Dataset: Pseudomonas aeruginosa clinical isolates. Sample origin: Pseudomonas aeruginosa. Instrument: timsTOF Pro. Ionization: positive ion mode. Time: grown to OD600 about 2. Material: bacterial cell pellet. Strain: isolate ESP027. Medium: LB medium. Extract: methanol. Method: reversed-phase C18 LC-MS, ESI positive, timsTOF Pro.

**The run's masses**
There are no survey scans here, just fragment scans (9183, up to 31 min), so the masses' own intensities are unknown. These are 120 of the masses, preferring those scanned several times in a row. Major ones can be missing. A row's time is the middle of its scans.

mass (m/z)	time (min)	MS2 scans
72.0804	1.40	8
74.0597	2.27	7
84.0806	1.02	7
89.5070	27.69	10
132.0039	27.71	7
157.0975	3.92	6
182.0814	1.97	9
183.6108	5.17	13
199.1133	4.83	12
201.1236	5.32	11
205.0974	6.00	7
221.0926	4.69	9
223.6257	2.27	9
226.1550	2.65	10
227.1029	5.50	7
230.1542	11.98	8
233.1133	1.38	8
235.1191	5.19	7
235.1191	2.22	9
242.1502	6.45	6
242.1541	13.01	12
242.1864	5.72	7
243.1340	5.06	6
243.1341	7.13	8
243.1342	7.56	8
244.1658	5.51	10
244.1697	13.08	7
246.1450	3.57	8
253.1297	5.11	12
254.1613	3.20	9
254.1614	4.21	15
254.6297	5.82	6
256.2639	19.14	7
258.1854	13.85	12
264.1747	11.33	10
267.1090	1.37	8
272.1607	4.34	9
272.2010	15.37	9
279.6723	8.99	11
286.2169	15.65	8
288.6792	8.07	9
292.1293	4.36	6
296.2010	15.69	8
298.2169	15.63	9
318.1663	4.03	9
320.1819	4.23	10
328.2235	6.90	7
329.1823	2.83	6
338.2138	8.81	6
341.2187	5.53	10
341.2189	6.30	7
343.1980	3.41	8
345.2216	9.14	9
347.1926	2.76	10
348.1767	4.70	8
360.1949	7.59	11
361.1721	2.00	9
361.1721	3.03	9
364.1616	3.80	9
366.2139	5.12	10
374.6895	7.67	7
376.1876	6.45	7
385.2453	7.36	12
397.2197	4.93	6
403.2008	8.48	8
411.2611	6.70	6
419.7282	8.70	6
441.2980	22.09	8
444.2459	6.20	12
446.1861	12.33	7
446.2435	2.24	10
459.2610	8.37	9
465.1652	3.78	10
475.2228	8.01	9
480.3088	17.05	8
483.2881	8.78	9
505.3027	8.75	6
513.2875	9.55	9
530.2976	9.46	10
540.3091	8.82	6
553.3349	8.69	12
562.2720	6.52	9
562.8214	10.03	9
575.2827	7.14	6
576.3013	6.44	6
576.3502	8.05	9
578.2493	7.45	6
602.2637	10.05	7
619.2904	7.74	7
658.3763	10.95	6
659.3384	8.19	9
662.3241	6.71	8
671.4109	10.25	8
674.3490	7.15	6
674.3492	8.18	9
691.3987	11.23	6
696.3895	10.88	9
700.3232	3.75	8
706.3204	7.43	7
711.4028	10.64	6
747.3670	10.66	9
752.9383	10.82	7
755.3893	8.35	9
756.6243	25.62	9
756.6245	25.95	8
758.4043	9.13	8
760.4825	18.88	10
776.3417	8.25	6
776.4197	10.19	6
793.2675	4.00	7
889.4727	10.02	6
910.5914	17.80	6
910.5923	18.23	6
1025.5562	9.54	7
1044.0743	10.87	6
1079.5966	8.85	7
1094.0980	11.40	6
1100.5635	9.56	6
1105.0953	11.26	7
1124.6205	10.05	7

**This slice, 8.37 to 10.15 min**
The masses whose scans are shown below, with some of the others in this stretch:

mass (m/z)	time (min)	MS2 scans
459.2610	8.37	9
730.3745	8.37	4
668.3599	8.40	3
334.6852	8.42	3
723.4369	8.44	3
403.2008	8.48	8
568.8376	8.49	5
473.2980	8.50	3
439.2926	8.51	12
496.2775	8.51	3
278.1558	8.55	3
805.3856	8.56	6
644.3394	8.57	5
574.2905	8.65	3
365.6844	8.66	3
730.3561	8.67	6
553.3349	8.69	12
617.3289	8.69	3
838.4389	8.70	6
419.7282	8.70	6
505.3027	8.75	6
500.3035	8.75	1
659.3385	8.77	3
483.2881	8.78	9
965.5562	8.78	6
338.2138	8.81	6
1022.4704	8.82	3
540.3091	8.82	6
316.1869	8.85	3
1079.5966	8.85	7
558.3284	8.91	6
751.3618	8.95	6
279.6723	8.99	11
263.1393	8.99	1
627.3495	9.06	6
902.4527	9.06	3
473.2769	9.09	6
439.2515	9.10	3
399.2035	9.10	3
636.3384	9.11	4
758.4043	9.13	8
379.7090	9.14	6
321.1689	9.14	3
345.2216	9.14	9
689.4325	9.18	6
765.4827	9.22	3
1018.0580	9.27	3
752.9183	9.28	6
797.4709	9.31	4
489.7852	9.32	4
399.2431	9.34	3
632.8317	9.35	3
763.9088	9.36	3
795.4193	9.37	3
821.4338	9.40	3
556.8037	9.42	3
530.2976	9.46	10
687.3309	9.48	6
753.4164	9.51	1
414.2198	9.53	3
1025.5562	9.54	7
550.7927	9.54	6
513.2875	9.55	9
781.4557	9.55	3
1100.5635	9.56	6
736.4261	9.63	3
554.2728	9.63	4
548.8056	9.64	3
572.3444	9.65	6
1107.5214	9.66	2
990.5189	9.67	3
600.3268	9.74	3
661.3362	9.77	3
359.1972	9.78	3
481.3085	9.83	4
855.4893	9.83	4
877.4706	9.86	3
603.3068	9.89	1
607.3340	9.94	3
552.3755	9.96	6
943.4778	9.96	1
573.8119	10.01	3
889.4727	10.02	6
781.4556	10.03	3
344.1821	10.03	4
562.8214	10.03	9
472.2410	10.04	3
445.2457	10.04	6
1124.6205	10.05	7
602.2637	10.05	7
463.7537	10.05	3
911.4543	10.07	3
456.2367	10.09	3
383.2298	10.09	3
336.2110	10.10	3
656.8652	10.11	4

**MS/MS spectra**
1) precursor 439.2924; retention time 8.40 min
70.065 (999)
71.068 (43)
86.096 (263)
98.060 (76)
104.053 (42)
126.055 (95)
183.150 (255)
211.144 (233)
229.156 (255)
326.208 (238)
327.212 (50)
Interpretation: C22H39N4O5+; most likely C22H38N4O5 as [M+H]+. No structure assigned. Class: Polypeptides.
Ranked candidates for C22H38N4O5 [M+H]+: 0.04 CC(C)CC(N)C(=O)N1CCCC1C(=O)N1CCCC1C(=O)NC(CC(C)C)C(=O)O; 0.04 CCC(C)C(NC(=O)C1CCCN1C(=O)C1CCCN1C(=O)C(N)CC(C)C)C(=O)O (in silico); 0.03 CCC(C)C(N)C(=O)N1CCCC1C(=O)N1CCCC1C(=O)NC(C(=O)O)C(C)CC (in silico); 0.03 CCC(C)C(N)C(=O)N1CCCC1C(=O)N1CCCC1C(=O)NC(CC(C)C)C(=O)O (in silico); 0.86 other
Peak assignments: 326.208 = C16H28N3O4+ (loss of C6H11NO); 229.156 = C11H21N2O3+; 211.144 = C11H19N2O2+; 183.150 = C10H19N2O+; 126.055 = C6H8NO2+; 98.060 = C5H8NO+; 86.096 = C5H12N+; 70.065 = C4H8N+

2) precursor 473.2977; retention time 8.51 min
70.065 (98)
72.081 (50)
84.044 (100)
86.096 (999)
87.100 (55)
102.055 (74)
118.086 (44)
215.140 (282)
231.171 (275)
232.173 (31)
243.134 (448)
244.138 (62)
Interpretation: Composition C22H41N4O7+; not identified further.
Peak assignments: 243.134 = C11H19N2O4+; 231.171 = C11H23N2O3+; 215.140 = C10H19N2O3+; 118.086 = C5H12NO2+; 102.055 = C4H8NO2+; 86.096 = C5H12N+; 84.044 = C4H6NO+; 72.081 = C4H10N+; 70.065 = C4H8N+

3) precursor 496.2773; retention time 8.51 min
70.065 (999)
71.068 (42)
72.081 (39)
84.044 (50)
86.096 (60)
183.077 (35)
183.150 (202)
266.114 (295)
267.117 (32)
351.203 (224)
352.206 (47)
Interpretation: C23H38N5O7+; most likely C23H37N5O7 as [M+H]+. No structure assigned. Class: Polypeptides.
Ranked candidates for C23H37N5O7 [M+H]+: 0.08 CCC(C)C(NC(=O)C1CCCN1C(=O)CNC(=O)C1CCC(=O)N1)C(=O)NC(C(=O)O)C(C)C (in silico); 0.06 CC(C)CC(NC(=O)C1CCCN1C(=O)CNC(=O)C1CCC(=O)N1)C(=O)NC(C(=O)O)C(C)C (in silico); 0.86 other
Peak assignments: 351.203 = C17H27N4O4+ (loss of C6H11NO3); 266.114 = C12H16N3O4+; 183.150 = C10H19N2O+; 86.096 = C5H12N+; 84.044 = C4H6NO+; 70.065 = C4H8N+

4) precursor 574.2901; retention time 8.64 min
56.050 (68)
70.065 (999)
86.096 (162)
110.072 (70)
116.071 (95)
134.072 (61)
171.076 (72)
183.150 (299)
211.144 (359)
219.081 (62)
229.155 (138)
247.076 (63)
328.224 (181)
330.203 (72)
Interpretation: C25H44N5O8S+; most likely C25H43N5O8S as [M+H]+. No structure assigned.
Peak assignments: 330.203 = C15H28N3O5+; 328.224 = C16H30N3O4+; 229.155 = C11H21N2O3+; 211.144 = C11H19N2O2+; 183.150 = C10H19N2O+; 171.076 = C7H11N2O3+; 134.072 = C7H8N3+; 116.071 = C5H10NO2+; 110.072 = C5H8N3+; 86.096 = C5H12N+; 70.065 = C4H8N+; 56.050 = C3H6N+

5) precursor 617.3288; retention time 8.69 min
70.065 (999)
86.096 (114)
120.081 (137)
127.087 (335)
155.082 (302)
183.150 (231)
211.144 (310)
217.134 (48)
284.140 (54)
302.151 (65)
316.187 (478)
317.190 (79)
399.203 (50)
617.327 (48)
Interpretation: C30H45N6O8+; most likely C30H44N6O8 as [M+H]+. No structure assigned. Class: Polypeptides.
Ranked candidates for C30H44N6O8 [M+H]+: 0.08 CC(C)CC(NC(=O)C1CCCN1C(=O)C(Cc1ccccc1)NC(=O)C1CCCN1C(=O)CN)C(=O)NC(CO)C(=O)O (in silico); 0.08 CCC(C)C(NC(=O)C1CCCN1C(=O)C(Cc1ccccc1)NC(=O)C1CCCN1C(=O)CN)C(=O)NC(CO)C(=O)O (in silico); 0.84 other
Peak assignments: 617.327 = C30H45N6O8+ precursor; 316.187 = C14H26N3O5+; 302.151 = C16H20N3O3+; 284.140 = C16H18N3O2+; 217.134 = C13H17N2O+; 211.144 = C11H19N2O2+; 183.150 = C10H19N2O+; 155.082 = C7H11N2O2+; 127.087 = C6H11N2O+; 120.081 = C8H10N+; 86.096 = C5H12N+; 70.065 = C4H8N+

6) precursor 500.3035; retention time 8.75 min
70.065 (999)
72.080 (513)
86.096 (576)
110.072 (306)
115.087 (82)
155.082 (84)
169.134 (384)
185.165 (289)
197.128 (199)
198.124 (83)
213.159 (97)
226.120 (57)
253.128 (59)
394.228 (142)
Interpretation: Small ions: 169.134 C9H17N2O+, 155.082 C7H11N2O2+, 115.087 C5H11N2O+, 110.072 C5H8N3+, 86.096 C5H12N+, 72.080 C4H10N+, 70.065 C4H8N+. Commonly read as 110.072 (histidine immonium), 86.096 (leucine or isoleucine immonium), 70.065 (proline immonium), though other structures fit.

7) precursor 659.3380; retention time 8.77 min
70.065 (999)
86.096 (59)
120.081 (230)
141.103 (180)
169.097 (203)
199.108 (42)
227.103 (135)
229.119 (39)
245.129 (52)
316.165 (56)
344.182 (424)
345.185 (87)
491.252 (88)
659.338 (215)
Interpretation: C32H47N6O9+; most likely C32H46N6O9 as [M+H]+. No structure assigned. Class: Carboxylic acids and derivatives.
Ranked candidates for C32H46N6O9 [M+H]+: 0.24 CC(N)C(=O)N1CCCC1C(=O)NC(Cc1ccccc1)C(=O)N1CCCC1C(=O)NC(CCC(=O)O)C(=O)NC(C(=O)O)C(C)C (in silico); 0.76 other
Peak assignments: 659.338 = C32H47N6O9+ precursor; 491.252 = C24H35N4O7+ (loss of C8H12N2O2); 344.182 = C15H26N3O6+; 316.165 = C17H22N3O3+; 245.129 = C14H17N2O2+; 227.103 = C10H15N2O4+; 199.108 = C9H15N2O3+; 169.097 = C8H13N2O2+; 141.103 = C7H13N2O+; 120.081 = C8H10N+; 86.096 = C5H12N+; 70.065 = C4H8N+

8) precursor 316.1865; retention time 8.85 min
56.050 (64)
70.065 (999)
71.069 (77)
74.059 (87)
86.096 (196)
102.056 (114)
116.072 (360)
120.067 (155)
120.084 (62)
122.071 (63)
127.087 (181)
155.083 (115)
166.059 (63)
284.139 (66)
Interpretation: Composition C14H26N3O5+; not identified further. This scan alone may not settle the call.
Ranked candidates for C14H25N3O5 [M+H]+: 0.16 Pro-Thr-Val, CC(C)C(NC(=O)C(NC(=O)C1CCCN1)C(C)O)C(=O)O; 0.07 Pro-Ile-Ser, CCC(C)C(NC(=O)C1CCCN1)C(=O)NC(CO)C(=O)O; 0.05 Pro-Ser-Ile, CCC(C)C(NC(=O)C(CO)NC(=O)C1CCCN1)C(=O)O; 0.72 other
Peak assignments: 127.087 = C6H11N2O+ (loss of C8H15NO4); 122.071 = C6H8N3+ (loss of C8H18O5); 116.072 = C5H10NO2+; 86.096 = C5H12N+; 74.059 = C3H8NO+; 70.065 = C4H8N+; 56.050 = C3H6N+

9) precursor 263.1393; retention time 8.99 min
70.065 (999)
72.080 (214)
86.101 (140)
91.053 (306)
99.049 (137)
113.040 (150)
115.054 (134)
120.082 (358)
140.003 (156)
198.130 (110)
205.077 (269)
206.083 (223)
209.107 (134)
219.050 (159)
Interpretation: C14H19N2O3+; most likely C14H18N2O3 as [M+H]+. No structure assigned.

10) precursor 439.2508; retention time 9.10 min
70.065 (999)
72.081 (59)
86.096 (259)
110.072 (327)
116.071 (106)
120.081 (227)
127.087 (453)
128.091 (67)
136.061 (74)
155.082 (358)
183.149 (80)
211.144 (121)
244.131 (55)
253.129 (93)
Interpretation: Small ions: 155.082 C7H11N2O2+, 127.087 C6H11N2O+, 120.081 C8H10N+, 116.071 C5H10NO2+, 72.081 C4H10N+, 70.065 C4H8N+. Commonly read as 120.081 (phenylalanine immonium), 70.065 (proline immonium), though other structures fit.

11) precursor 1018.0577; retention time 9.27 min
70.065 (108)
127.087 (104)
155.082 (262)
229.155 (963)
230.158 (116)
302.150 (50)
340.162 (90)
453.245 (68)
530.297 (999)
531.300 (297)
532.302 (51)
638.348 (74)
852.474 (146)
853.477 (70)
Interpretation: Small ions: 155.082 C7H11N2O2+, 127.087 C6H11N2O+, 70.065 C4H8N+.

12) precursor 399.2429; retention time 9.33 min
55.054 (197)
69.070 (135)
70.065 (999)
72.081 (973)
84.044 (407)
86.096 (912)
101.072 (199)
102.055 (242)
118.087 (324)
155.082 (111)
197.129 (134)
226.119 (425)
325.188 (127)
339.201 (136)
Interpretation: Small ions: 155.082 C7H11N2O2+, 118.087 C5H12NO2+, 102.055 C4H8NO2+, 101.072 C4H9N2O+, 86.096 C5H12N+, 72.081 C4H10N+, 70.065 C4H8N+, 69.070 C5H9+, 55.054 C4H7+. Commonly read as 86.096 (leucine or isoleucine immonium), 70.065 (proline immonium), though other structures fit. Candidate ion formulas, none certain: C19H35N4O3S+, score 0.11.

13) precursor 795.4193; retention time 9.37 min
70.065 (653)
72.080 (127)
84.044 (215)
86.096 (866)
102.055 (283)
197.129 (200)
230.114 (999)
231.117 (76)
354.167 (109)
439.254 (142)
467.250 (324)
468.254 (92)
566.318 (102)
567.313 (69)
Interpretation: Small ions: 102.055 C4H8NO2+, 86.096 C5H12N+, 84.044 C4H6NO+, 72.080 C4H10N+, 70.065 C4H8N+. Commonly read as 86.096 (leucine or isoleucine immonium), 84.044 (glutamate or glutamine fragment), 70.065 (proline immonium), though other structures fit.

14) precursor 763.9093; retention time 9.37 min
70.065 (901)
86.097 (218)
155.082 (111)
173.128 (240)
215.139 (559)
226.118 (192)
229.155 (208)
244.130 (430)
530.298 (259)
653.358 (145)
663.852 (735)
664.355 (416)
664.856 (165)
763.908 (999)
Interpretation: Small ions: 155.082 C7H11N2O2+, 86.097 C5H12N+, 70.065 C4H8N+. Commonly read as 86.097 (leucine or isoleucine immonium), 70.065 (proline immonium), though other structures fit.

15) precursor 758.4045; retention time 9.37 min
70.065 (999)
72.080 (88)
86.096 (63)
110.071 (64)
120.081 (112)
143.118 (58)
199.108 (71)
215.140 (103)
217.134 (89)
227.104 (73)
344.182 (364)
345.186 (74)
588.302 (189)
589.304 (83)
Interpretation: Small ions: 143.118 C7H15N2O+, 120.081 C8H10N+, 86.096 C5H12N+, 72.080 C4H10N+, 70.065 C4H8N+. Commonly read as 70.065 (proline immonium), though other structures fit.

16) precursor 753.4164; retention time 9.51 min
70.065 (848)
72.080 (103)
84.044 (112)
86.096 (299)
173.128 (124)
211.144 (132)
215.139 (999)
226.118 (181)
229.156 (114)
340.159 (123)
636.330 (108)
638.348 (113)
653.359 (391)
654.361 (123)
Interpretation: Small ions: 86.096 C5H12N+, 84.044 C4H6NO+, 70.065 C4H8N+. Commonly read as 86.096 (leucine or isoleucine immonium), 70.065 (proline immonium), though other structures fit.

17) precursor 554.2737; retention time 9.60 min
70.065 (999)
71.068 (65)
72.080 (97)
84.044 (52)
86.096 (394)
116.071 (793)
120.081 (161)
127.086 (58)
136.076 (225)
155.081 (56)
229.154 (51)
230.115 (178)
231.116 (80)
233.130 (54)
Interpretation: Ion formula probably C29H41NNaO8+. The call may need more than this one scan.
Peak assignments: 230.115 = C12H17NNaO2+; 136.076 = C8H10NO+; 120.081 = C8H10N+; 116.071 = C5H10NO2+; 86.096 = C5H12N+; 84.044 = C4H6NO+; 72.080 = C4H10N+; 70.065 = C4H8N+

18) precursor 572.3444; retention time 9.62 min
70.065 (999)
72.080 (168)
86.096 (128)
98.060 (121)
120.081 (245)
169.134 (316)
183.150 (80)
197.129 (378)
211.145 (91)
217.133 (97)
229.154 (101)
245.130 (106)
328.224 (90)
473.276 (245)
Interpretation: [M+H]+ of C30H45N5O6; a weak lead is CC(C)CC(NC(=O)C(Cc1ccccc1)NC(=O)C1CCCN1C(=O)C1CCCN1C(=O)C(N)C(C)C)C(=O)O or something close to it. Class: Polypeptides.
Peak assignments: 473.276 = C25H37N4O5+ (loss of C5H9NO); 328.224 = C16H30N3O4+; 245.130 = C14H17N2O2+; 229.154 = C11H21N2O3+; 217.133 = C13H17N2O+; 211.145 = C11H19N2O2+; 197.129 = C10H17N2O2+; 183.150 = C10H19N2O+; 169.134 = C9H17N2O+; 120.081 = C8H10N+; 98.060 = C5H8NO+; 86.096 = C5H12N+; 72.080 = C4H10N+; 70.065 = C4H8N+

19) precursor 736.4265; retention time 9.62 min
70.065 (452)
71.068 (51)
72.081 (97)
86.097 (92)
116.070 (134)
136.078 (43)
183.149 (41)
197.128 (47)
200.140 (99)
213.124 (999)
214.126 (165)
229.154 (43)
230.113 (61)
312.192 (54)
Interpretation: Small ions: 116.070 C5H10NO2+, 86.097 C5H12N+, 72.081 C4H10N+, 70.065 C4H8N+. Commonly read as 70.065 (proline immonium), though other structures fit.

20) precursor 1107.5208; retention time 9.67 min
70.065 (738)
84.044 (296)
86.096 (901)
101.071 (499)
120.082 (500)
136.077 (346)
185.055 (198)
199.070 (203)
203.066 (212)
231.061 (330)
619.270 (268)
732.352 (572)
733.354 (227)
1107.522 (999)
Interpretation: Small ions: 101.071 C4H9N2O+, 86.096 C5H12N+, 84.044 C4H6NO+, 70.065 C4H8N+. Commonly read as 86.096 (leucine or isoleucine immonium), 84.044 (glutamate or glutamine fragment), 70.065 (proline immonium), though other structures fit.

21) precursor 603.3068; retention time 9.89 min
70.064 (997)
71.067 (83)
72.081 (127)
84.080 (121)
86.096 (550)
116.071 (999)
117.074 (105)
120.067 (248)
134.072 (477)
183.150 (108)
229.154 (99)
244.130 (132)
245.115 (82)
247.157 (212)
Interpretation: Small ions: 116.071 C5H10NO2+, 86.096 C5H12N+, 72.081 C4H10N+. Commonly read as 86.096 (leucine or isoleucine immonium), though other structures fit.

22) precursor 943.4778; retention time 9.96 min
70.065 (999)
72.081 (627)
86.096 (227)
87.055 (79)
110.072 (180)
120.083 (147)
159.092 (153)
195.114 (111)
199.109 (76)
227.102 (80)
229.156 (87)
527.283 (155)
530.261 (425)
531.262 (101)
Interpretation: Small ions: 159.092 C10H11N2+, 110.072 C5H8N3+, 86.096 C5H12N+, 72.081 C4H10N+, 70.065 C4H8N+. Commonly read as 159.092 (tryptophan immonium), 110.072 (histidine immonium), 86.096 (leucine or isoleucine immonium), though other structures fit.

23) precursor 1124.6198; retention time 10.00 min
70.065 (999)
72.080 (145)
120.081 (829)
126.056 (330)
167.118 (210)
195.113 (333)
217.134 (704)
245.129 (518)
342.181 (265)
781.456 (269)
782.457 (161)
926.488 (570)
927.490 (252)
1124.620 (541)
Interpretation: Small ions: 167.118 C9H15N2O+, 126.056 C6H8NO2+, 120.081 C8H10N+, 72.080 C4H10N+, 70.065 C4H8N+. Commonly read as 120.081 (phenylalanine immonium), 70.065 (proline immonium), though other structures fit.

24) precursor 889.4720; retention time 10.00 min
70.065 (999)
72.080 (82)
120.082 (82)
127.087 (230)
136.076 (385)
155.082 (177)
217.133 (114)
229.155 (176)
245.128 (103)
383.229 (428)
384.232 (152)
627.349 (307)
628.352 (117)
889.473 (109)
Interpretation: Small ions: 155.082 C7H11N2O2+, 136.076 C8H10NO+, 127.087 C6H11N2O+, 72.080 C4H10N+, 70.065 C4H8N+. Commonly read as 136.076 (tyrosine immonium), 70.065 (proline immonium), though other structures fit.

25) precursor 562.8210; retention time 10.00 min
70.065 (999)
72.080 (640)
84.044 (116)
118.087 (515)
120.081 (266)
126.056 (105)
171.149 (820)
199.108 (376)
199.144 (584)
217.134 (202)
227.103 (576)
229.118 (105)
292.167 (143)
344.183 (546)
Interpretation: Small ions: 171.149 C9H19N2O+, 126.056 C6H8NO2+, 120.081 C8H10N+, 118.087 C5H12NO2+, 84.044 C4H6NO+, 72.080 C4H10N+, 70.065 C4H8N+. Commonly read as 120.081 (phenylalanine immonium), 70.065 (proline immonium), though other structures fit.

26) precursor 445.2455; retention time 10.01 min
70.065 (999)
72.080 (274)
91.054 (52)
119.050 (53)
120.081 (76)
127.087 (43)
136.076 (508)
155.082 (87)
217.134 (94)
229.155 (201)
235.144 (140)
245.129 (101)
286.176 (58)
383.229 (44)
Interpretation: Small ions: 155.082 C7H11N2O2+, 136.076 C8H10NO+, 120.081 C8H10N+, 91.054 C7H7+, 72.080 C4H10N+, 70.065 C4H8N+. Commonly read as 136.076 (tyrosine immonium), 70.065 (proline immonium), though other structures fit. Candidate ion formulas, none certain: C23H33N4O5+, score 0.13.

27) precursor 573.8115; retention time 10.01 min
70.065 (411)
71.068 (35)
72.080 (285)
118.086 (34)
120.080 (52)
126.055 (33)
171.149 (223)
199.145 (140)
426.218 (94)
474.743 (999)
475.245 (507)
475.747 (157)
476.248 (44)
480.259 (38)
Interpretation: Small ions: 171.149 C9H19N2O+, 120.080 C8H10N+, 72.080 C4H10N+, 70.065 C4H8N+. Commonly read as 70.065 (proline immonium), though other structures fit.

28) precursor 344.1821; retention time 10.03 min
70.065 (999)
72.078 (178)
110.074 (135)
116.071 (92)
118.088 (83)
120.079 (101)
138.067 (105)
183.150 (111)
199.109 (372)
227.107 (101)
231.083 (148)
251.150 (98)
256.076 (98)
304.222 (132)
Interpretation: Ion formula probably C15H26N3O6+.
Ranked candidates for C15H25N3O6 [M+H]+: 0.15 Pro-Glu-Val, CC(C)C(NC(=O)C(CCC(=O)O)NC(=O)C1CCCN1)C(=O)O; 0.04 Glu-Pro-Val, CC(C)C(NC(=O)C1CCCN1C(=O)C(N)CCC(=O)O)C(=O)O; 0.03 CC(C)C(NC(=O)C(NC(=O)C1CCCN1)C(C)C(=O)O)C(=O)O (in silico); 0.03 COC(=O)CC(NC(=O)C1CCCN1)C(=O)NC(C(=O)O)C(C)C (in silico); 0.75 other
Peak assignments: 199.109 = C9H15N2O3+ (loss of C6H11NO3); 183.150 = C10H19N2O+ (loss of C5H7NO5); 138.067 = C8H10O2+•; 116.071 = C5H10NO2+; 70.065 = C4H8N+

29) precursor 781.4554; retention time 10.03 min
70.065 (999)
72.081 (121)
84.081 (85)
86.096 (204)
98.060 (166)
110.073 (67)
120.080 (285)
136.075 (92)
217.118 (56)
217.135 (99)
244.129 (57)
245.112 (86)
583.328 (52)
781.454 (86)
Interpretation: Small ions: 120.080 C8H10N+, 98.060 C5H8NO+, 84.081 C5H10N+, 72.081 C4H10N+, 70.065 C4H8N+. Commonly read as 120.080 (phenylalanine immonium), 70.065 (proline immonium), though other structures fit.

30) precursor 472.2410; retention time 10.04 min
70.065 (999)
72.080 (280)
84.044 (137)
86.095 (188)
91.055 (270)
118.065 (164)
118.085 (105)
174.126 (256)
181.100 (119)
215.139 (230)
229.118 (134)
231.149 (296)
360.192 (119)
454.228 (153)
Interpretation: Small ions: 118.065 C8H8N+, 91.055 C7H7+, 84.044 C4H6NO+, 72.080 C4H10N+, 70.065 C4H8N+. Commonly read as 91.055 (benzyl or tropylium), 70.065 (proline immonium), though other structures fit.

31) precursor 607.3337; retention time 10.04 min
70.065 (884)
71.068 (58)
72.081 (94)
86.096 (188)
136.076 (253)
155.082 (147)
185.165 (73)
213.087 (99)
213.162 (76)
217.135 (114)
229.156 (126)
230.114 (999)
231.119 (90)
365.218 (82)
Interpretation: Small ions: 155.082 C7H11N2O2+, 136.076 C8H10NO+, 86.096 C5H12N+, 72.081 C4H10N+, 70.065 C4H8N+. Commonly read as 136.076 (tyrosine immonium), 86.096 (leucine or isoleucine immonium), 70.065 (proline immonium), though other structures fit.

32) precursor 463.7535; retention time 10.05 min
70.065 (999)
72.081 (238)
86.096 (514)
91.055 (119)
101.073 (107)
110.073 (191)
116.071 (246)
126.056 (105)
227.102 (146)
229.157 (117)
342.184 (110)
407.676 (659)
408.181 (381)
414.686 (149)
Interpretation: Small ions: 126.056 C6H8NO2+, 116.071 C5H10NO2+, 91.055 C7H7+, 86.096 C5H12N+, 72.081 C4H10N+, 70.065 C4H8N+. Commonly read as 86.096 (leucine or isoleucine immonium), 70.065 (proline immonium), though other structures fit.

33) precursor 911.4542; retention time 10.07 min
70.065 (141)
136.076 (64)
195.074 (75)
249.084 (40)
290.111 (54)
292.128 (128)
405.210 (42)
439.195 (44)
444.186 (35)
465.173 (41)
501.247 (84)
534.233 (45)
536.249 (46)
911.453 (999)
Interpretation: Small ions: 136.076 C8H10NO+, 70.065 C4H8N+. Commonly read as 136.076 (tyrosine immonium), 70.065 (proline immonium), though other structures fit.

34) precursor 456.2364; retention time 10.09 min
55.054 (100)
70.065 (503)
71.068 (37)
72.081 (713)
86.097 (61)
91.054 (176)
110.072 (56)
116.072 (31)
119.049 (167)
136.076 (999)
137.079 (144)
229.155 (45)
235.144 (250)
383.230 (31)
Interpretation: Small ions: 136.076 C8H10NO+, 91.054 C7H7+, 86.097 C5H12N+, 72.081 C4H10N+, 70.065 C4H8N+, 55.054 C4H7+. Commonly read as 136.076 (tyrosine immonium), 91.054 (benzyl or tropylium), 70.065 (proline immonium), though other structures fit.

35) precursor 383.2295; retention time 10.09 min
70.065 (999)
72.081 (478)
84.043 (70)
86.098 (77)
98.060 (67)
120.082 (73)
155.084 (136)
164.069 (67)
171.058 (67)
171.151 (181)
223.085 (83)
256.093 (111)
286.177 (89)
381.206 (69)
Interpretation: Ion formula probably C18H31N4O5+. This scan alone may not settle the call.
Ranked candidates for C18H30N4O5 [M+H]+: 0.07 Ala-Val-Pro-Pro, CC(N)C(=O)NC(C(=O)N1CCCC1C(=O)N1CCCC1C(=O)O)C(C)C; 0.06 CC(NC(=O)C(N)C(C)C)C(=O)N1CCCC1C(=O)N1CCCC1C(=O)O (in silico); 0.04 CC(NC(=O)C1CCCN1C(=O)C(N)C(C)C)C(=O)N1CCCC1C(=O)O (in silico); 0.83 other
Peak assignments: 286.177 = C13H24N3O4+ (loss of C5H7NO); 256.093 = C10H14N3O5+ (loss of C8H17N); 120.082 = C8H10N+; 98.060 = C5H8NO+; 72.081 = C4H10N+; 70.065 = C4H8N+

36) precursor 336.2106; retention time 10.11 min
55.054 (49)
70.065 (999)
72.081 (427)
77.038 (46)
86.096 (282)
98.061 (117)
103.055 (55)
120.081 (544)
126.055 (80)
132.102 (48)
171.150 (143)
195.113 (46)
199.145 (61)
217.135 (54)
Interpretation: Small ions: 171.150 C9H19N2O+, 120.081 C8H10N+, 103.055 C8H7+, 86.096 C5H12N+, 72.081 C4H10N+, 70.065 C4H8N+. Commonly read as 120.081 (phenylalanine immonium), 86.096 (leucine or isoleucine immonium), 70.065 (proline immonium), though other structures fit. Candidate ion formulas, none certain: C18H30N3OS+, score 0.28.

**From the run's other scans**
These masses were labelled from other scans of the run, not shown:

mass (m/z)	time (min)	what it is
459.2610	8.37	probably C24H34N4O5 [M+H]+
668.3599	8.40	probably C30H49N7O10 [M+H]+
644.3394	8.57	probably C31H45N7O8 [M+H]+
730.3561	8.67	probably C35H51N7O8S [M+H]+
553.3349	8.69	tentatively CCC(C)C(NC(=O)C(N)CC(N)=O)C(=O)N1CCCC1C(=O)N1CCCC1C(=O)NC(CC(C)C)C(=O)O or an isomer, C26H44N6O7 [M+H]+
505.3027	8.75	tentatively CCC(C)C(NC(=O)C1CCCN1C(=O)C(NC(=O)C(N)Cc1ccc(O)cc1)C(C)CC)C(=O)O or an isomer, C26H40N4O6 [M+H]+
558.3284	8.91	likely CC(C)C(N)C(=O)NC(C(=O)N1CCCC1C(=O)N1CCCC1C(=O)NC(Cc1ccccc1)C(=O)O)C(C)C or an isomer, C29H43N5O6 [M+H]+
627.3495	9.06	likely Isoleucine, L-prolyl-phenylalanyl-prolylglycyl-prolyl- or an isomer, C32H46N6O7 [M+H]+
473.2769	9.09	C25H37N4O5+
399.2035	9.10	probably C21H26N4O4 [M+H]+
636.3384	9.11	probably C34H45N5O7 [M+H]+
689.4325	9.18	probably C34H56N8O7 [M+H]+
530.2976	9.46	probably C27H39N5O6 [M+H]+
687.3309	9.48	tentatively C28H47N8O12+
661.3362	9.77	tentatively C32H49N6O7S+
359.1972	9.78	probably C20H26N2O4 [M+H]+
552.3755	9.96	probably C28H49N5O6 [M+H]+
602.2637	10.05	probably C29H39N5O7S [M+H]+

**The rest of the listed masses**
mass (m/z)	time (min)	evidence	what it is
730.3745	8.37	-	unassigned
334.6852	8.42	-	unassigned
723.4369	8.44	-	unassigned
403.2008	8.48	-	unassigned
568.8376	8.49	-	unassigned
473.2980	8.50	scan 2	C22H41N4O7+
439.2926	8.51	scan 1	probably C22H38N4O5 [M+H]+
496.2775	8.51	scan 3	probably C23H37N5O7 [M+H]+
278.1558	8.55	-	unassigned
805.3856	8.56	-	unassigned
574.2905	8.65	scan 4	probably C25H43N5O8S [M+H]+
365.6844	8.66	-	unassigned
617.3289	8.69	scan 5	probably C30H44N6O8 [M+H]+
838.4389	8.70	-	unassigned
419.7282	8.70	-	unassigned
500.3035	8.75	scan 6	unassigned
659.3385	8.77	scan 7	probably C32H46N6O9 [M+H]+
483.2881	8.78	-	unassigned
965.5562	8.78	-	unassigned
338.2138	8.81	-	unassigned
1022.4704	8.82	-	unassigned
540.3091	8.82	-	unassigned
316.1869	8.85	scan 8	probably C14H26N3O5+
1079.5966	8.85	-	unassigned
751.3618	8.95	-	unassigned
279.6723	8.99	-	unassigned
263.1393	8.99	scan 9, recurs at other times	probably C14H18N2O3 [M+H]+ (perhaps background, or a peak's tail)
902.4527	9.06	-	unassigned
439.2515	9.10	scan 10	unassigned
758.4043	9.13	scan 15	unassigned
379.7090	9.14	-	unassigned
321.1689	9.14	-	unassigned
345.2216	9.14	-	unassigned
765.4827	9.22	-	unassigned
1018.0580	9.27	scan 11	unassigned
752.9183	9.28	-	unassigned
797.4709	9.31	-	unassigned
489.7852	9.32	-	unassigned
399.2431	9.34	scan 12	unassigned
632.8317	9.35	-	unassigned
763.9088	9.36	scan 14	unassigned
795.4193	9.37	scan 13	unassigned
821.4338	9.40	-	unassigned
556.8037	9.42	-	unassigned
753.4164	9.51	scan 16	unassigned
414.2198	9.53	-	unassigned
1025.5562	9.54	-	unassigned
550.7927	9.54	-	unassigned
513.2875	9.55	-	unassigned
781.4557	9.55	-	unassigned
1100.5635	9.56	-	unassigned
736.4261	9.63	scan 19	unassigned
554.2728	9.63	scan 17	tentatively C29H41NNaO8+
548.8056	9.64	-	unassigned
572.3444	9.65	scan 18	tentatively CC(C)CC(NC(=O)C(Cc1ccccc1)NC(=O)C1CCCN1C(=O)C1CCCN1C(=O)C(N)C(C)C)C(=O)O or an isomer, C30H45N5O6 [M+H]+
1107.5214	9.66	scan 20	unassigned
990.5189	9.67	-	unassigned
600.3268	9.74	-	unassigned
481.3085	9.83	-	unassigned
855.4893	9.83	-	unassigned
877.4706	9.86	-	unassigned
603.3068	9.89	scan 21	unassigned
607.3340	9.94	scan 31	unassigned
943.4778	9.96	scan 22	unassigned
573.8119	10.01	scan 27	unassigned
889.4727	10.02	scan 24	unassigned
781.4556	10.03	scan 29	unassigned
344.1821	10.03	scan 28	tentatively C15H26N3O6+
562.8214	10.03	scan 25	unassigned
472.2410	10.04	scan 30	unassigned
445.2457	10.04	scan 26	unassigned
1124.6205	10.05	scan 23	unassigned
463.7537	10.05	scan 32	unassigned
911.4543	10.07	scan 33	unassigned
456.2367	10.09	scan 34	unassigned
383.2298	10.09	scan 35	tentatively C18H31N4O5+
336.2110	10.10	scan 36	unassigned
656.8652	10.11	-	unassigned